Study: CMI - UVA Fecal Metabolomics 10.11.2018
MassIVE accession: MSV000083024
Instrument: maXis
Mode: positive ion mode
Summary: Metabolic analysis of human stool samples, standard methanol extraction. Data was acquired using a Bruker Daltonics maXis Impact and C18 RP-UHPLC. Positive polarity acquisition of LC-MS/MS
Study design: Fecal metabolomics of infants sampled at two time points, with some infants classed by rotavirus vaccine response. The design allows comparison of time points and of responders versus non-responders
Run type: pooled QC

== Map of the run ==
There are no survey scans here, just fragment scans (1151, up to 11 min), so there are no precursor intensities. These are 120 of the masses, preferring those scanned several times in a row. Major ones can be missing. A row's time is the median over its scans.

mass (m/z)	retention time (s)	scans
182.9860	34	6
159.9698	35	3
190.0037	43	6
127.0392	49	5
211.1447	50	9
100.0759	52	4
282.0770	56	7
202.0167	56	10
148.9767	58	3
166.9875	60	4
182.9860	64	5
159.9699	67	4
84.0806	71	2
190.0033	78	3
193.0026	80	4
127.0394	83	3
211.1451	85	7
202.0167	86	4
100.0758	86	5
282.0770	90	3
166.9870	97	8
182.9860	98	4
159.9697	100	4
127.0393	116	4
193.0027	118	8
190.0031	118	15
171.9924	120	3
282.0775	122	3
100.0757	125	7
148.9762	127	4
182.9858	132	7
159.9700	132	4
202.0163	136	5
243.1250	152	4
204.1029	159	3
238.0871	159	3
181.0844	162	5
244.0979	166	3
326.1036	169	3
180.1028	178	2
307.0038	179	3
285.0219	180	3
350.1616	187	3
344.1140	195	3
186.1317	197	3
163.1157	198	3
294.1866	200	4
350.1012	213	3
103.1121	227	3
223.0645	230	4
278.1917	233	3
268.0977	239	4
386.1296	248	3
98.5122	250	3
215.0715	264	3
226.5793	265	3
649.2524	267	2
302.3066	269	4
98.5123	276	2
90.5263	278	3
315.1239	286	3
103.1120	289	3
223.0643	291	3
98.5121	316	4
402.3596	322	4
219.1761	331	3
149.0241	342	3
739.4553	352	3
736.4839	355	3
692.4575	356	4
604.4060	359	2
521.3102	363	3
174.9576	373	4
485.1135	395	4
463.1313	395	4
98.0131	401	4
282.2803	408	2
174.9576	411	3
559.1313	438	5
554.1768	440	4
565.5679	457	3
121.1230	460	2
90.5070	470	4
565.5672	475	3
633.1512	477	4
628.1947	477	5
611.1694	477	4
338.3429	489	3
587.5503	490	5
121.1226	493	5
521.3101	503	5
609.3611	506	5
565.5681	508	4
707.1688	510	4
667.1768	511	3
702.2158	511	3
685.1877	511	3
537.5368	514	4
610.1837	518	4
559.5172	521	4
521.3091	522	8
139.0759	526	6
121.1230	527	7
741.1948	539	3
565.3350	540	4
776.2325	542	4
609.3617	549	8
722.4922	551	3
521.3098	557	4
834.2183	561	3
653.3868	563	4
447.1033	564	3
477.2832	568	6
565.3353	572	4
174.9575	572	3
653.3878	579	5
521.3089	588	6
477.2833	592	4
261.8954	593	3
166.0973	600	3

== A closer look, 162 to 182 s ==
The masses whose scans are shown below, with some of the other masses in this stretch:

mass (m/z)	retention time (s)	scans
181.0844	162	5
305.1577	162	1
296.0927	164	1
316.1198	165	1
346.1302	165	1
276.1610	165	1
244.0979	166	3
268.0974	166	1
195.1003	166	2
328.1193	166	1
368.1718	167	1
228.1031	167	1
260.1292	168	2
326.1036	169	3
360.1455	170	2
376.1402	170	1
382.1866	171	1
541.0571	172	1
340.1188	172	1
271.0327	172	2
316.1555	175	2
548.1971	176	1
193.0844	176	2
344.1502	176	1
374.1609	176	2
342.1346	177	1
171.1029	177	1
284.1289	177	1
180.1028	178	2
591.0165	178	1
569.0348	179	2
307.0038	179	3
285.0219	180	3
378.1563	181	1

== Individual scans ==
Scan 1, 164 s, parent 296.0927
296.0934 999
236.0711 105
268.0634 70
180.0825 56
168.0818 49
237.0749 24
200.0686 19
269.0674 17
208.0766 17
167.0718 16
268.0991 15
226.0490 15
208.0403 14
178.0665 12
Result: Tentative composition C17H14NO4+.
Annotated peaks: m/z 168.0818 C12H10N+ | m/z 178.0665 C13H8N+ | m/z 208.0766 C14H10NO+ (loss of C3H4O3) | m/z 226.0490 C13H8NO3+ (loss of C4H6O) | m/z 236.0711 C15H10NO2+ (loss of C2H4O2) | m/z 268.0991 C16H14NO3+ (loss of CO) | m/z 296.0934 precursor

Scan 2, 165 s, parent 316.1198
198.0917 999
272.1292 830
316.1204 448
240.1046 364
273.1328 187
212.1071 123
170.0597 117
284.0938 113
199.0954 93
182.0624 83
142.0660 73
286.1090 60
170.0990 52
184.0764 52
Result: C17H18NO5+; most likely C17H17NO5 as [M+H]+. No structure assigned. A better scan would help confirm this.
Annotated peaks: m/z 142.0660 C10H8N+ | m/z 170.0597 C11H8NO+ | m/z 184.0764 C12H10NO+ | m/z 198.0917 C13H12NO+ | m/z 212.1071 C14H14NO+ | m/z 272.1292 C16H18NO3+ (loss of CO2) | m/z 284.0938 C16H14NO4+ (loss of CH4O) | m/z 286.1090 C16H16NO4+ (loss of CH2O) | m/z 316.1204 precursor

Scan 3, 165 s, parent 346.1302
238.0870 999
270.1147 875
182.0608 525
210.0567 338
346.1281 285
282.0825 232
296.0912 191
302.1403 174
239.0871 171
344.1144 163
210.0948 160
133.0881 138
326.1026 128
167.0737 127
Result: C18H20NO6+; most likely C18H19NO6 as [M+H]+. No structure assigned.
Annotated peaks: m/z 133.0881 C9H11N+• | m/z 167.0737 C12H9N+• | m/z 182.0608 C12H8NO+ | m/z 210.0567 C13H8NO2+ | m/z 238.0870 C15H12NO2+ | m/z 270.1147 C16H16NO3+ (loss of C2H4O3) | m/z 296.0912 C17H14NO4+ | m/z 302.1403 C17H20NO4+ (loss of CO2) | m/z 346.1281 precursor

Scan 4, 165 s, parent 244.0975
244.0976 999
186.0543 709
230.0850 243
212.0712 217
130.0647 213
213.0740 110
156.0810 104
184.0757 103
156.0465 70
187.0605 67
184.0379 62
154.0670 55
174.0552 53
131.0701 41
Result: Composition C14H14NO3+; not identified further.
Annotated peaks: m/z 130.0647 C9H8N+ | m/z 156.0810 C11H10N+ (loss of C3H4O3) | m/z 174.0552 C10H8NO2+ (loss of C4H6O) | m/z 184.0757 C12H10NO+ (loss of C2H4O2) | m/z 186.0543 C11H8NO2+ (loss of C3H6O) | m/z 212.0712 C13H10NO2+ (loss of CH4O) | m/z 244.0976 precursor

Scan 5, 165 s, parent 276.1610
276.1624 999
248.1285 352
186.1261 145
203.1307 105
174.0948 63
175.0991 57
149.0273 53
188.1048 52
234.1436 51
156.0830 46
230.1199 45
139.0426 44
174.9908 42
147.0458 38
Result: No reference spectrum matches. Tentative formulas, best first: C16H22NO3+ 0.62. Top candidate: [M+H]+ of C16H21NO3. Neutral losses: C2H4 to 248.1285, C2H6O to 230.1199.

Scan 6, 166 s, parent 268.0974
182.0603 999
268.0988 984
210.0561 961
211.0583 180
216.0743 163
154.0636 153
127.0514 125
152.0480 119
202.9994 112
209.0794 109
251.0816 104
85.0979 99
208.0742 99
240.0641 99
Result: C16H14NO3+; most likely C16H13NO3 as [M+H]+. No structure assigned.
Annotated peaks: m/z 152.0480 C8H8O3+• | m/z 154.0636 C8H10O3+• | m/z 182.0603 C12H8NO+ (loss of C4H6O2) | m/z 210.0561 C13H8NO2+ (loss of C3H6O) | m/z 240.0641 C14H10NO3+ (loss of C2H4) | m/z 268.0988 precursor

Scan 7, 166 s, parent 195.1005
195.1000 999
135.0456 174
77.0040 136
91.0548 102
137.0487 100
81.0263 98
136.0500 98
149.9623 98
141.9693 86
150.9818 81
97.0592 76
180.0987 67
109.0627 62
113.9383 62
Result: Tentative composition C9H16NaO3+. A better scan would help confirm this.

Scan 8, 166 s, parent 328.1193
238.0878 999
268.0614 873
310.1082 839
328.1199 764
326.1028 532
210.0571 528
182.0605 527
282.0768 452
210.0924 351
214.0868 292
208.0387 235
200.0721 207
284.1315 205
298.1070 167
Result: C18H18NO5+; most likely C18H17NO5 as [M+H]+. No structure assigned.
Annotated peaks: m/z 182.0605 C12H8NO+ | m/z 200.0721 C12H10NO2+ | m/z 210.0924 C14H12NO+ | m/z 214.0868 C13H12NO2+ | m/z 238.0878 C15H12NO2+ (loss of C3H6O3) | m/z 268.0614 C15H10NO4+ (loss of C3H8O) | m/z 282.0768 C16H12NO4+ (loss of C2H6O) | m/z 298.1070 C17H16NO4+ (loss of CH2O) | m/z 310.1082 C18H16NO4+ (loss of H2O) | m/z 328.1199 precursor

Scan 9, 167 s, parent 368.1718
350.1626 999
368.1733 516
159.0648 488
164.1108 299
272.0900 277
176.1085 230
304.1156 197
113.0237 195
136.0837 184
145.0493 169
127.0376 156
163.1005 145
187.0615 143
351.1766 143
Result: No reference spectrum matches. Formula: undetermined. Neutral losses: H2O to 350.1626.

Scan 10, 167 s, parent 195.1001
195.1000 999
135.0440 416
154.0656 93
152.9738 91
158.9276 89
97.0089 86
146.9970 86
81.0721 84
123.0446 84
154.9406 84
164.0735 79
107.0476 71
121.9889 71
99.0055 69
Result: Tentative composition C9H16NaO3+. A better scan would help confirm this.

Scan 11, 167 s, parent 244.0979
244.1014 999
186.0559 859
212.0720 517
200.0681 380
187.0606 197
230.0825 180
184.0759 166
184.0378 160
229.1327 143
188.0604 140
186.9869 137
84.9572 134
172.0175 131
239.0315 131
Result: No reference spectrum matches. Formula: undetermined. Neutral losses: CH4O to 212.0720, C2H4O2 to 184.0759.

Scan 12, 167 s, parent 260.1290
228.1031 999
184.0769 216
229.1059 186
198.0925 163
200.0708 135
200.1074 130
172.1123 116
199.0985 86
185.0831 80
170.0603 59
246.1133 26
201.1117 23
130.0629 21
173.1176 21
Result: C15H18NO3+; most likely C15H17NO3 as [M+H]+. No structure assigned.
Annotated peaks: m/z 170.0603 C11H8NO+ (loss of C4H10O2) | m/z 172.1123 C12H14N+ (loss of C3H4O3) | m/z 184.0769 C12H10NO+ (loss of C3H8O2) | m/z 198.0925 C13H12NO+ (loss of C2H6O2) | m/z 200.0708 C12H10NO2+ (loss of C3H8O) | m/z 200.1074 C13H14NO+ (loss of C2H4O2) | m/z 228.1031 C14H14NO2+ (loss of CH4O)

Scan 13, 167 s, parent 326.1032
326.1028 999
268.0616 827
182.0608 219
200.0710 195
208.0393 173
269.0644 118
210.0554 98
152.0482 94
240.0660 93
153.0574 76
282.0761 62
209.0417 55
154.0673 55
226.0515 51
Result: Tentative composition C18H16NO5+.
Annotated peaks: m/z 152.0482 C8H8O3+• | m/z 182.0608 C12H8NO+ | m/z 200.0710 C12H10NO2+ | m/z 210.0554 C13H8NO2+ | m/z 226.0515 C13H8NO3+ | m/z 240.0660 C14H10NO3+ (loss of C4H6O2) | m/z 268.0616 C15H10NO4+ (loss of C3H6O) | m/z 282.0761 C16H12NO4+ (loss of C2H4O) | m/z 326.1028 precursor

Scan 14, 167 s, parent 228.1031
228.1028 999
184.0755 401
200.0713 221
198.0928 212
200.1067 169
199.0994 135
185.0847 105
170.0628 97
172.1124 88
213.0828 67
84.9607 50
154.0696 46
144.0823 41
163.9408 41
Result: Precursor ion composition C14H14NO2+; no structure assigned.
Annotated peaks: m/z 172.1124 C12H14N+ (loss of C2O2) | m/z 184.0755 C12H10NO+ (loss of C2H4O) | m/z 185.0847 C12H11NO+• | m/z 198.0928 C13H12NO+ (loss of CH2O) | m/z 199.0994 C13H13NO+• | m/z 200.0713 C12H10NO2+ (loss of C2H4) | m/z 200.1067 C13H14NO+ (loss of CO) | m/z 228.1028 precursor

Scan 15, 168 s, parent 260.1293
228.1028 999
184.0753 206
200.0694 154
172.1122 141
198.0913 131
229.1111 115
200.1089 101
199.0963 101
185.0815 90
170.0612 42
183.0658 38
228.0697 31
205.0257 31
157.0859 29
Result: C15H18NO3+; most likely C15H17NO3 as [M+H]+. No structure assigned.
Annotated peaks: m/z 170.0612 C11H8NO+ (loss of C4H10O2) | m/z 172.1122 C12H14N+ (loss of C3H4O3) | m/z 184.0753 C12H10NO+ (loss of C3H8O2) | m/z 198.0913 C13H12NO+ (loss of C2H6O2) | m/z 200.0694 C12H10NO2+ (loss of C3H8O) | m/z 228.1028 C14H14NO2+ (loss of CH4O) | m/z 229.1111 C14H15NO2+•

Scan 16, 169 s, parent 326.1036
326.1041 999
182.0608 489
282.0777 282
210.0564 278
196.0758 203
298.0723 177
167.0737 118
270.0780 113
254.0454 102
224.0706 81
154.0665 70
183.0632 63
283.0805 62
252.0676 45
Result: C18H16NO5+; most likely C18H15NO5 as [M+H]+. No structure assigned.
Annotated peaks: m/z 154.0665 C11H8N+ | m/z 167.0737 C12H9N+• | m/z 182.0608 C12H8NO+ | m/z 196.0758 C13H10NO+ | m/z 210.0564 C13H8NO2+ | m/z 224.0706 C14H10NO2+ | m/z 252.0676 C15H10NO3+ (loss of C3H6O2) | m/z 254.0454 C14H8NO4+ (loss of C4H8O) | m/z 270.0780 C15H12NO4+ (loss of C3H4O) | m/z 282.0777 C16H12NO4+ (loss of C2H4O) | m/z 298.0723 C16H12NO5+ (loss of C2H4) | m/z 326.1041 precursor

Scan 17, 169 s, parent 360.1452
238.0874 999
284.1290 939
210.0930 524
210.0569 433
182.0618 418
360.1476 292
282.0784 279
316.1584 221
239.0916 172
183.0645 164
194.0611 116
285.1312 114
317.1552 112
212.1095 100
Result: C19H22NO6+; most likely C19H21NO6 as [M+H]+. No structure assigned.
Annotated peaks: m/z 194.0611 C13H8NO+ | m/z 210.0569 C13H8NO2+ | m/z 210.0930 C14H12NO+ | m/z 238.0874 C15H12NO2+ | m/z 282.0784 C16H12NO4+ | m/z 284.1290 C17H18NO3+ (loss of C2H4O3) | m/z 360.1476 precursor

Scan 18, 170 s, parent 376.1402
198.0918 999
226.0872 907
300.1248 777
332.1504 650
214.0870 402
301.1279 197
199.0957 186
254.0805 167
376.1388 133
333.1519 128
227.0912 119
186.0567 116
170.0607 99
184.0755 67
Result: C19H22NO7+; most likely C19H21NO7 as [M+H]+. No structure assigned.
Annotated peaks: m/z 170.0607 C11H8NO+ | m/z 184.0755 C12H10NO+ | m/z 186.0567 C11H8NO2+ | m/z 198.0918 C13H12NO+ | m/z 214.0870 C13H12NO2+ | m/z 226.0872 C14H12NO2+ | m/z 254.0805 C15H12NO3+ | m/z 300.1248 C17H18NO4+ (loss of C2H4O3) | m/z 332.1504 C18H22NO5+ (loss of CO2) | m/z 376.1388 precursor

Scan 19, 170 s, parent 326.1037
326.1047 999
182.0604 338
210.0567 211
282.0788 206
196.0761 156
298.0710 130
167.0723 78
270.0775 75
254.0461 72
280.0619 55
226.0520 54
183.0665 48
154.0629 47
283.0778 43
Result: C18H16NO5+; most likely C18H15NO5 as [M+H]+. No structure assigned.
Annotated peaks: m/z 154.0629 C8H10O3+• | m/z 167.0723 C12H9N+• | m/z 182.0604 C12H8NO+ | m/z 196.0761 C13H10NO+ | m/z 210.0567 C13H8NO2+ | m/z 226.0520 C13H8NO3+ | m/z 254.0461 C14H8NO4+ (loss of C4H8O) | m/z 270.0775 C15H12NO4+ (loss of C3H4O) | m/z 280.0619 C16H10NO4+ (loss of C2H6O) | m/z 298.0710 C16H12NO5+ (loss of C2H4) | m/z 326.1047 precursor

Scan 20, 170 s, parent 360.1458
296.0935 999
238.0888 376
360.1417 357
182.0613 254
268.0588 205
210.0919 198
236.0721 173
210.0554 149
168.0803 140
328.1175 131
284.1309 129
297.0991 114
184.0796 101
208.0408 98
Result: C19H22NO6+; most likely C19H21NO6 as [M+H]+. No structure assigned.
Possible structures for C19H21NO6 [M+H]+ (probability): COC(=O)C1=C(C)NC(C)=C(C(=O)OC)C1c1ccc(C(=O)OC)cc1 38% | COCCCN1C(=O)C(=Cc2ccc3c(c2)OCO3)C(C(=O)OC)=C1C 5% | COC(=O)C1=C(C)NC(C)=C(C(=O)OC)C1c1ccccc1C(=O)OC 3% | none of these 54%
Annotated peaks: m/z 168.0803 C12H10N+ | m/z 182.0613 C12H8NO+ | m/z 210.0554 C13H8NO2+ | m/z 210.0919 C14H12NO+ | m/z 296.0935 C17H14NO4+ | m/z 328.1175 C18H18NO5+ (loss of CH4O) | m/z 360.1417 precursor

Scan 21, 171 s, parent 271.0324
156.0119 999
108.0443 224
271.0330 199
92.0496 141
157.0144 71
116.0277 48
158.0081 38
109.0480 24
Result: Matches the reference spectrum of sulfamethizole. Formula C9H10N4O2S2, ion [M+H]+, structure Cc1nnc(NS(=O)(=O)c2ccc(N)cc2)s1.
Annotated peaks: m/z 92.0496 C6H6N+ (*c1ccc(N)cc1) | m/z 108.0443 C6H6NO+ | m/z 116.0277 C3H6N3S+ | m/z 156.0119 C6H6NO2S+ (*S(=O)(=O)c1ccc(N)cc1) | m/z 271.0330 precursor

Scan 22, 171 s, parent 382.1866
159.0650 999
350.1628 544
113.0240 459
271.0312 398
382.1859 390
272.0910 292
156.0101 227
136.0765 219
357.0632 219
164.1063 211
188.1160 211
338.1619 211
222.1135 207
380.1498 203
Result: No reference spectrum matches. Tentative formulas, best first: C19H28NO7+ 0.28.

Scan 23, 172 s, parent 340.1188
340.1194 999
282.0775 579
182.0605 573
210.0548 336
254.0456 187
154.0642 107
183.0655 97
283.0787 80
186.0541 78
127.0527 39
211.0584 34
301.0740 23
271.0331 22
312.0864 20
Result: Tentative composition C19H18NO5+.
Annotated peaks: m/z 154.0642 C11H8N+ | m/z 182.0605 C12H8NO+ | m/z 186.0541 C11H8NO2+ | m/z 210.0548 C13H8NO2+ | m/z 254.0456 C14H8NO4+ (loss of C5H10O) | m/z 282.0775 C16H12NO4+ (loss of C3H6O) | m/z 340.1194 precursor

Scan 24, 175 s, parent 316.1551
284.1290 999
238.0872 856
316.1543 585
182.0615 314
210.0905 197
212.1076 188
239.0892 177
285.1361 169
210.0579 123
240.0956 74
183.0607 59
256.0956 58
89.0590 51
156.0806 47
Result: C18H22NO4+; most likely C18H21NO4 as [M+H]+. No structure assigned.
Annotated peaks: m/z 156.0806 C11H10N+ | m/z 182.0615 C12H8NO+ | m/z 210.0905 C14H12NO+ | m/z 212.1076 C14H14NO+ | m/z 238.0872 C15H12NO2+ | m/z 256.0956 C15H14NO3+ (loss of C3H8O) | m/z 284.1290 C17H18NO3+ (loss of CH4O) | m/z 285.1361 C17H19NO3+• | m/z 316.1543 precursor

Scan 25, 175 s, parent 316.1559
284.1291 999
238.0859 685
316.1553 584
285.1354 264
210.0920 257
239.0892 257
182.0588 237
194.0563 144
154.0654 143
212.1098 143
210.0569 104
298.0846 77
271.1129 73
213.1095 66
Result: C18H22NO4+; most likely C18H21NO4 as [M+H]+. No structure assigned.
Annotated peaks: m/z 154.0654 C11H8N+ | m/z 182.0588 C9H10O4+• | m/z 194.0563 C10H10O4+• | m/z 210.0920 C14H12NO+ | m/z 238.0859 C15H12NO2+ | m/z 284.1291 C17H18NO3+ (loss of CH4O) | m/z 316.1553 precursor

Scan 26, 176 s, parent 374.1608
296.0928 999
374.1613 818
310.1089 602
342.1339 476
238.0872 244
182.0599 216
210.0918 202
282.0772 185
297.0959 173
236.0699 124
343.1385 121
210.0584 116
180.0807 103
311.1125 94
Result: C20H24NO6+; most likely C20H23NO6 as [M+H]+. No structure assigned.
Annotated peaks: m/z 180.0807 C13H10N+ | m/z 182.0599 C12H8NO+ | m/z 210.0918 C14H12NO+ | m/z 236.0699 C12H12O5+• | m/z 238.0872 C15H12NO2+ | m/z 296.0928 C17H14NO4+ | m/z 310.1089 C18H16NO4+ | m/z 342.1339 C19H20NO5+ (loss of CH4O) | m/z 374.1613 precursor

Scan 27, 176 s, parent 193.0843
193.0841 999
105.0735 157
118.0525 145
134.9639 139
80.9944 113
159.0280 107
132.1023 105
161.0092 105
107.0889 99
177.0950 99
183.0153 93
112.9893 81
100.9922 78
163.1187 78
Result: Composition C9H14NaO3+; not identified further. Another ion of the same compound would help confirm this.

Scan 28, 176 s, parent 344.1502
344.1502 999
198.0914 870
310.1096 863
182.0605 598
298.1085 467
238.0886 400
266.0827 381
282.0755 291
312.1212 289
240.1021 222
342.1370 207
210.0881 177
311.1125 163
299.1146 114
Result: C19H22NO5+; most likely C19H21NO5 as [M+H]+. No structure assigned.
Annotated peaks: m/z 182.0605 C12H8NO+ | m/z 198.0914 C13H12NO+ | m/z 210.0881 C11H14O4+• | m/z 240.1021 C15H14NO2+ | m/z 266.0827 C16H12NO3+ | m/z 282.0755 C16H12NO4+ | m/z 298.1085 C17H16NO4+ (loss of C2H6O) | m/z 310.1096 C18H16NO4+ | m/z 312.1212 C18H18NO4+ (loss of CH4O) | m/z 344.1502 precursor

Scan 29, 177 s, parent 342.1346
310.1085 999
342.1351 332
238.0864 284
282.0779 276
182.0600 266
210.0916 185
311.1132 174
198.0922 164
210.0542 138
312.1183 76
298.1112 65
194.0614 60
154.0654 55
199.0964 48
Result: C19H20NO5+; most likely C19H19NO5 as [M+H]+. No structure assigned.
Annotated peaks: m/z 154.0654 C11H8N+ | m/z 182.0600 C12H8NO+ | m/z 194.0614 C13H8NO+ | m/z 198.0922 C13H12NO+ | m/z 210.0542 C13H8NO2+ | m/z 210.0916 C14H12NO+ | m/z 238.0864 C15H12NO2+ | m/z 282.0779 C16H12NO4+ (loss of C3H8O) | m/z 310.1085 C18H16NO4+ (loss of CH4O) | m/z 342.1351 precursor

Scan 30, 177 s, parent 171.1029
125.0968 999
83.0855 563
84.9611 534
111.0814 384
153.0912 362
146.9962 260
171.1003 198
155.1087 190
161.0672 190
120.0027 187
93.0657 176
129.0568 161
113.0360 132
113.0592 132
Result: C9H15O3+; most likely C9H14O3 as [M+H]+. No structure assigned.
Possible structures for C9H14O3 [M+H]+ (probability): 3-Hexenyl pyruvate, CCC=CCCOC(=O)C(C)=O 11% | none of these 89%
Annotated peaks: m/z 83.0855 C6H11+ (loss of C3H4O3) | m/z 111.0814 C7H11O+ (loss of C2H4O2) | m/z 113.0592 C6H9O2+ (loss of C3H6O) | m/z 125.0968 C8H13O+ (loss of CH2O2) | m/z 153.0912 C9H13O2+ (loss of H2O) | m/z 171.1003 precursor

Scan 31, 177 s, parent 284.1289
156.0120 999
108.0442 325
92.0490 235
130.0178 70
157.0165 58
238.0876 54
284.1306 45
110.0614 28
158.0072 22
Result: C17H18NO3+; most likely C17H17NO3 as [M+H]+. No structure assigned. Much of the strong signal is not assigned to this ion.

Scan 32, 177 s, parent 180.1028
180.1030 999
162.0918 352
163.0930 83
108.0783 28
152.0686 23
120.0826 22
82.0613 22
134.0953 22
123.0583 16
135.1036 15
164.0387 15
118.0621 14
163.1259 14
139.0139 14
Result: C10H14NO2+; most likely C10H13NO2 as [M+H]+. No structure assigned. A better scan would help confirm this.
Annotated peaks: m/z 162.0918 C10H12NO+ (loss of H2O) | m/z 180.1030 precursor

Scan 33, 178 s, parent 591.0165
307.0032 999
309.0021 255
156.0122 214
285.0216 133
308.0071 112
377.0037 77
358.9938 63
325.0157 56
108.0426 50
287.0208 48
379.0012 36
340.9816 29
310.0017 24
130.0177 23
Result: Composition C20H18Cl2N8NaO4S2+; not identified further.
Annotated peaks: m/z 108.0426 C4H7NNaO+

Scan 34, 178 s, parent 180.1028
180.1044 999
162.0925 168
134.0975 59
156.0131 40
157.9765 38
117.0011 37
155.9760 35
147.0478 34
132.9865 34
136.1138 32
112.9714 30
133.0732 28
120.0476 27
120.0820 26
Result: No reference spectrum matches. Tentative formulas, best first: C10H14NO2+ 0.73. Top candidate: [M+H]+ of C10H13NO2. If C10H14NO2+: peaks explained: 162.0925 C10H12NO+, 134.0975 C9H12N+, 120.0820 C8H10N+. Neutral losses: H2O to 162.0925, CO2 to 136.1138, CH2O2 to 134.0975, C2H4O2 to 120.0820.

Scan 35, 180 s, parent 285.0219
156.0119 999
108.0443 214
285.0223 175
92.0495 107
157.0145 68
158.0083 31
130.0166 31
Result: C10H9ClN4O2S, seen as [M+H]+; assigned to Sulfachloropyridazine, Nc1ccc(S(=O)(=O)Nc2ccc(Cl)nn2)cc1. Likely class: Benzene and substituted derivatives.
Possible structures for C10H9ClN4O2S [M+H]+ (probability): Sulfachloropyridazine, Nc1ccc(S(=O)(=O)Nc2ccc(Cl)nn2)cc1 91% | Sulfaclozine, Nc1ccc(S(=O)(=O)Nc2cncc(Cl)n2)cc1 4% | none of these 5%
Annotated peaks: m/z 92.0495 C6H6N+ (*c1ccc(N)cc1) | m/z 108.0443 C6H6NO+ | m/z 156.0119 C6H6NO2S+ (*S(=O)(=O)c1ccc(N)cc1) | m/z 285.0223 precursor

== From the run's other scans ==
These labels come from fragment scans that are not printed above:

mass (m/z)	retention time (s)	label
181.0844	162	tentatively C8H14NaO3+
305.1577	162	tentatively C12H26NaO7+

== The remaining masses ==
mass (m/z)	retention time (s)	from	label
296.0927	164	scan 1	tentatively C17H14NO4+
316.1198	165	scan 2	probably C17H17NO5 [M+H]+
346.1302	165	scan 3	probably C18H19NO6 [M+H]+
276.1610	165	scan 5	unknown
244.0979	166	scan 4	C14H14NO3+
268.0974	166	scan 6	probably C16H13NO3 [M+H]+
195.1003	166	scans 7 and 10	tentatively C9H16NaO3+
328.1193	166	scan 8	probably C18H17NO5 [M+H]+
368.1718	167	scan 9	unknown
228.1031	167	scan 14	C14H14NO2+
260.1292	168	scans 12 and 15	probably C15H17NO3 [M+H]+
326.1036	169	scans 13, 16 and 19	probably C18H15NO5 [M+H]+
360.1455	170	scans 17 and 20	probably C19H21NO6 [M+H]+
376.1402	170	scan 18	probably C19H21NO7 [M+H]+
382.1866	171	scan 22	unknown
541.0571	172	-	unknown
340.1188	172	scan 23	tentatively C19H18NO5+
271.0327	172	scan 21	putatively sulfamethizole, C9H10N4O2S2 [M+H]+, often an added standard
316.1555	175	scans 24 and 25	probably C18H21NO4 [M+H]+
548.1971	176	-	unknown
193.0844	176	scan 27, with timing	probably [M+Na]+ of the molecule that gives 171.1029 (C9H14O3)
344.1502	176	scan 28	probably C19H21NO5 [M+H]+
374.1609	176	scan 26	probably C20H23NO6 [M+H]+
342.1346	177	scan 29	probably C19H19NO5 [M+H]+
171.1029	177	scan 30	probably C9H14O3 [M+H]+
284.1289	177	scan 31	probably C17H17NO3 [M+H]+ (the spectrum may be mixed)
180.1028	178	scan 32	probably C10H13NO2 [M+H]+
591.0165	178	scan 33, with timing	probably [2M+Na]+ of the molecule that gives 285.0219 (Sulfachloropyridazine), often an added standard
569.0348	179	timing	probably [2M+H]+ of the molecule that gives 285.0219 (Sulfachloropyridazine), often an added standard
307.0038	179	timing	probably [M+Na]+ of the molecule that gives 285.0219 (Sulfachloropyridazine), often an added standard
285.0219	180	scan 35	Sulfachloropyridazine, C10H9ClN4O2S [M+H]+, often an added standard
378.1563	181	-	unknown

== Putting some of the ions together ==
- At 177 s, 2 masses probably come from one molecule, C9H14O3: 171.1029 [M+H]+ and 193.0844 [M+Na]+.
- At 180 s, 4 masses probably come from one molecule, Sulfachloropyridazine (C10H9ClN4O2S), often an added standard: 285.0219 [M+H]+, 307.0038 [M+Na]+, 569.0348 [2M+H]+ and 591.0165 [2M+Na]+.